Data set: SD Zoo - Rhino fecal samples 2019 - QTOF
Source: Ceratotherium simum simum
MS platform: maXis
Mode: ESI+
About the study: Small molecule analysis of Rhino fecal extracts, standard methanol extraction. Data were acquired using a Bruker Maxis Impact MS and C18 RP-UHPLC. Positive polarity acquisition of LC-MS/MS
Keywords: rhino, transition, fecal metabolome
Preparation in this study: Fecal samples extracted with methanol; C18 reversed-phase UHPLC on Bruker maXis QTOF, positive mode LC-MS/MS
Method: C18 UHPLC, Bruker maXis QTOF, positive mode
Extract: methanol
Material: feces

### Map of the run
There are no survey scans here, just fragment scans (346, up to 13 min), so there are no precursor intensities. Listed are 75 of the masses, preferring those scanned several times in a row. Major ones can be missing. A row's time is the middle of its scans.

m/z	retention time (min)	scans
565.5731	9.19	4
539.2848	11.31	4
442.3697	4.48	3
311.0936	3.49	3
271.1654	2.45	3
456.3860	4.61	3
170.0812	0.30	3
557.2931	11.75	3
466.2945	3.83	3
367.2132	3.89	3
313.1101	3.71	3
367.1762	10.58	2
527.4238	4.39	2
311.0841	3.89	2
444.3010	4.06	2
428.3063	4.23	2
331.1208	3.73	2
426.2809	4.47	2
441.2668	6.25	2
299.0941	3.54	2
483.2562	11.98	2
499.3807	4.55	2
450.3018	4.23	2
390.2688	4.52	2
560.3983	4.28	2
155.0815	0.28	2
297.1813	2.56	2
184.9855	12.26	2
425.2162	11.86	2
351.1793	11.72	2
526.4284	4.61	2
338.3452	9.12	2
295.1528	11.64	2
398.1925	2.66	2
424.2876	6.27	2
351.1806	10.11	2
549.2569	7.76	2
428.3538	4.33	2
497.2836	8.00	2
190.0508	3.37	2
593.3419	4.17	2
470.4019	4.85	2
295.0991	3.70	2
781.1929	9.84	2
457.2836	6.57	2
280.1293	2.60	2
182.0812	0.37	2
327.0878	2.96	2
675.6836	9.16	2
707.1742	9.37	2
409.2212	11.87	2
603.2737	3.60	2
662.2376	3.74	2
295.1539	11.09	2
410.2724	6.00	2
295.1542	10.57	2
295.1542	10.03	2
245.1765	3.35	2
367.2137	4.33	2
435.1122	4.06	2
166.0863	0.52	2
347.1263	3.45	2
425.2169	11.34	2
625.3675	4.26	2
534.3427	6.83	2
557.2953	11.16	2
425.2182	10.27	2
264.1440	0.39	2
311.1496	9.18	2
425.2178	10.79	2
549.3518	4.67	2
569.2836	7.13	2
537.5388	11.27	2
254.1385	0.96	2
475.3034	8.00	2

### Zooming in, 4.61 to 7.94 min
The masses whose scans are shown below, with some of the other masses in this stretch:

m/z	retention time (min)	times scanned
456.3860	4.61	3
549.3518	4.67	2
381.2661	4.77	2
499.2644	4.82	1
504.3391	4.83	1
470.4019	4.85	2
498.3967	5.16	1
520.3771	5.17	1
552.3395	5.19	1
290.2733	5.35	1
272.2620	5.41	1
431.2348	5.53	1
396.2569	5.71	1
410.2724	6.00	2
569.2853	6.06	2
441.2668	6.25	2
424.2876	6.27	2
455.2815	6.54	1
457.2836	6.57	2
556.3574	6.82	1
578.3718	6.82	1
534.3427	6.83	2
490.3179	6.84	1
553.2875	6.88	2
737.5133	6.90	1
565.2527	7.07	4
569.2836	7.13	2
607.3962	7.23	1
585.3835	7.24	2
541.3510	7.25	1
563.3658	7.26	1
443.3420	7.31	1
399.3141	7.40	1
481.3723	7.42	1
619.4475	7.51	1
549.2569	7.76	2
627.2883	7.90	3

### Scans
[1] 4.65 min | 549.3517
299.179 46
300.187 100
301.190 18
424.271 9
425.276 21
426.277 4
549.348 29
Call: Ranked ion formulas (unconfirmed): C30H49N2O7+, score 0.18. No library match.

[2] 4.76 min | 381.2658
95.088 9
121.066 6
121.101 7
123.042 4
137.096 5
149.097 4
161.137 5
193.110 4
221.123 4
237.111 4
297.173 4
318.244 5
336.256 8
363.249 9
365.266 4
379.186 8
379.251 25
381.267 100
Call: Composition C22H37O5+; not identified further. A better scan would help confirm this.

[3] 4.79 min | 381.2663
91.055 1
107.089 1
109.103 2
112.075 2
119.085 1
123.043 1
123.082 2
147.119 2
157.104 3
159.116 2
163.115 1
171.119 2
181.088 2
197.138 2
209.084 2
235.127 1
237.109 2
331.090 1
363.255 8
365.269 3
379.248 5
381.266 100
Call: Composition C22H37O5+; not identified further. A better scan would help confirm this.

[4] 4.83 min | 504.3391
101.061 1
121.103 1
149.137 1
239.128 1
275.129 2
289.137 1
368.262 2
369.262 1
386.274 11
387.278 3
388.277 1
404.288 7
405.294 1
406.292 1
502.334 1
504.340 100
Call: By mass alone: 121.103 C9H13+. Ranked ion formulas (unconfirmed): C26H51NO6P+, score 0.10. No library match.

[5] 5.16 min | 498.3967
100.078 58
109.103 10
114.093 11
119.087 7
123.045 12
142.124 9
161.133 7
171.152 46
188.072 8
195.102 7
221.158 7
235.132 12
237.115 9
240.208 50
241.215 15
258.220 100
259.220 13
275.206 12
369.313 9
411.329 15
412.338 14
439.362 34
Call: Tentative composition C32H52NO3+. A better scan would help confirm this.
Peak formulas, by exact mass:
109.103 = C8H13+
114.093 = C6H12NO+
119.087 = C9H11+
123.045 = C7H7O2+
142.124 = C8H16NO+
161.133 = C12H17+
188.072 = C11H10NO2+
195.102 = C11H15O3+
235.132 = C14H19O3+
258.220 = C18H28N+
369.313 = C26H41O+
411.329 = C28H43O2+ (C4H9NO lost)
439.362 = C30H47O2+ (C2H5NO lost)
Ranked candidates for C32H51NO3 [M+H]+:
C=C(C)C1CCC2(COC(C)=O)CCC3(C)C(CCC4C5(C)CCC(=NO)C(C)(C)C5CCC43C)C12 0.27
C=C(C)C1CCC2(C=NO)CCC3(C)C(CCC4C5(C)CCC(OC(C)=O)C(C)(C)C5CCC43C)C12 0.07
other 0.66

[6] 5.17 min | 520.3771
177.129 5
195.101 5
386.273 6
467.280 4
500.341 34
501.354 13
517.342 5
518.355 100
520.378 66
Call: Tentative composition C32H51NNaO3+. This ion alone may not settle the call. Much of the strong signal is not assigned to this ion.

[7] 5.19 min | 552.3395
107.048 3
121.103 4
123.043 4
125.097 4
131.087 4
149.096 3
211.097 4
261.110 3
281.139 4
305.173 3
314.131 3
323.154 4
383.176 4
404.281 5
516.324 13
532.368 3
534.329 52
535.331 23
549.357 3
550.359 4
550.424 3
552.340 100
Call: Precursor loses H2O to 534.329, 2 H2O to 516.324. No confident formula. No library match.

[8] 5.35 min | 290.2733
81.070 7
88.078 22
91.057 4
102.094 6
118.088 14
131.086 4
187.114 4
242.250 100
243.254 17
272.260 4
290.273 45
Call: By mass alone: 118.088 C5H12NO2+, 88.078 C4H10NO+. No confident formula. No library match.

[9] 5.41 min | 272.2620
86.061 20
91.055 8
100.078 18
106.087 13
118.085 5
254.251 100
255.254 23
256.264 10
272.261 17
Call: Precursor loses H2O to 254.251. By mass alone: 106.087 C4H12NO2+, 86.061 C4H8NO+. No confident formula. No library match.

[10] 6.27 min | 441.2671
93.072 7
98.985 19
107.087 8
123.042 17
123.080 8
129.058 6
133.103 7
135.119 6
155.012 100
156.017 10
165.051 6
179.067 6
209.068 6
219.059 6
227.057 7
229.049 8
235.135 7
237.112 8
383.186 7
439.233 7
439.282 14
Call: By mass alone: 107.087 C8H11+, 93.072 C7H9+. No confident formula. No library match.

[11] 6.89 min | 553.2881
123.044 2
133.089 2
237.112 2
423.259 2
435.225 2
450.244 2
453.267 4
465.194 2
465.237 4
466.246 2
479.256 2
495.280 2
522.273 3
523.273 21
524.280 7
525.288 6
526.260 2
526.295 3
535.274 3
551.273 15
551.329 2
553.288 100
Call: Precursor loses H2O to 535.274. Ranked ion formulas (unconfirmed): C26H41N4O9+, score 0.09. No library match.

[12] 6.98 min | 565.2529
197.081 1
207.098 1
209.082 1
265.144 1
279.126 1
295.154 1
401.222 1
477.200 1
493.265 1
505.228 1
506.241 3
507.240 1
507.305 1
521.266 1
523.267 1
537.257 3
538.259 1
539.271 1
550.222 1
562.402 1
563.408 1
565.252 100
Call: Precursor loses CO to 537.257, CO2 to 521.266, C2H4O2 to 505.228. No confident formula. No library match.

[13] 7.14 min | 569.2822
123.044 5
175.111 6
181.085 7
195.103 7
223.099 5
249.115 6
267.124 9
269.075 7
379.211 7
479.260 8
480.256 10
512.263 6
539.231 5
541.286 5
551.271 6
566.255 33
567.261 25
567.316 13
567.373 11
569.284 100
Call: Precursor loses H2O to 551.271, CO to 541.286. No confident formula. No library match.

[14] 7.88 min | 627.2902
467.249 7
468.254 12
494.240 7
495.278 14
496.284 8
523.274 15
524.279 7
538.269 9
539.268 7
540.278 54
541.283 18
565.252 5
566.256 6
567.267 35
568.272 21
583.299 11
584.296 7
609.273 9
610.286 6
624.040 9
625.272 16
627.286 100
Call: Precursor loses CO2 to 583.299, C2H4O2 to 567.267. No confident formula. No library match.

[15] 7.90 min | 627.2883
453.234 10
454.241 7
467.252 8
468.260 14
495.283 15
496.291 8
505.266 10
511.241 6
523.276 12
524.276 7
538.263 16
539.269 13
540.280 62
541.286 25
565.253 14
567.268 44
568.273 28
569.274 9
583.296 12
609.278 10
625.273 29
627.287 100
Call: Tentative composition C35H39N4O7+. A better scan would help confirm this.
Peak formulas, by exact mass:
511.241 = C28H35N2O7+
538.263 = C34H36NO5+ (CH3N3O2 lost)
540.280 = C34H38NO5+ (CHN3O2 lost)
583.296 = C34H39N4O5+ (CO2 lost)
609.278 = C35H37N4O6+ (H2O lost)
627.287 = C35H39N4O7+ (precursor)
Ranked candidates for C35H38N4O7 [M+H]+:
CCC1c2cc3[nH]c4c(c3C)C(=O)C(O)(C(=O)OC)c4c3nc(cc4[nH]c(cc(n2)C1C)c(C(C)=O)c4C)C(C)C3CCC(=O)O 0.25
other 0.75

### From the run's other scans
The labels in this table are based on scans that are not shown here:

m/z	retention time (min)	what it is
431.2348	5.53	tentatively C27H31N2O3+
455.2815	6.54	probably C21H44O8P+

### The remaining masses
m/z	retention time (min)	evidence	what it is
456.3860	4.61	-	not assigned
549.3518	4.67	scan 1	not assigned
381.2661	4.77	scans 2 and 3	probably C22H37O5+
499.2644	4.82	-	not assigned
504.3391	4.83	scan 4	not assigned
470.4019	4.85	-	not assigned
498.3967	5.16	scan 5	tentatively C32H52NO3+
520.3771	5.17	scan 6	tentatively C32H51NNaO3+ (the spectrum may be mixed)
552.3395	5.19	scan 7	not assigned
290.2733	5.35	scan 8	not assigned
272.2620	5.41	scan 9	not assigned
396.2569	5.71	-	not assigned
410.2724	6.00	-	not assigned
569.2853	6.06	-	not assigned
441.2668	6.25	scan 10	not assigned
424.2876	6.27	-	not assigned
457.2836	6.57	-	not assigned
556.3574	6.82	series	likely a PEG-type polymer or detergent, in a series with steps of C2H4O
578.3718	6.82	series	likely a PEG-type polymer or detergent, in a series with steps of C2H4O
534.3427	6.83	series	likely a PEG-type polymer or detergent, in a series with steps of C2H4O
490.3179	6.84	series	likely a PEG-type polymer or detergent, in a series with steps of C2H4O
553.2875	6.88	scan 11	not assigned
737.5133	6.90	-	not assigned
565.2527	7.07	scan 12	not assigned
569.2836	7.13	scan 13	not assigned
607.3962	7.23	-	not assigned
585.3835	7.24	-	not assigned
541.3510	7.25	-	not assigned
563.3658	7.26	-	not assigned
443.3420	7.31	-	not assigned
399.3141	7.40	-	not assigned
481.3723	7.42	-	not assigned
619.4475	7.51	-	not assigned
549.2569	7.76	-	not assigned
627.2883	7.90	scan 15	tentatively C35H39N4O7+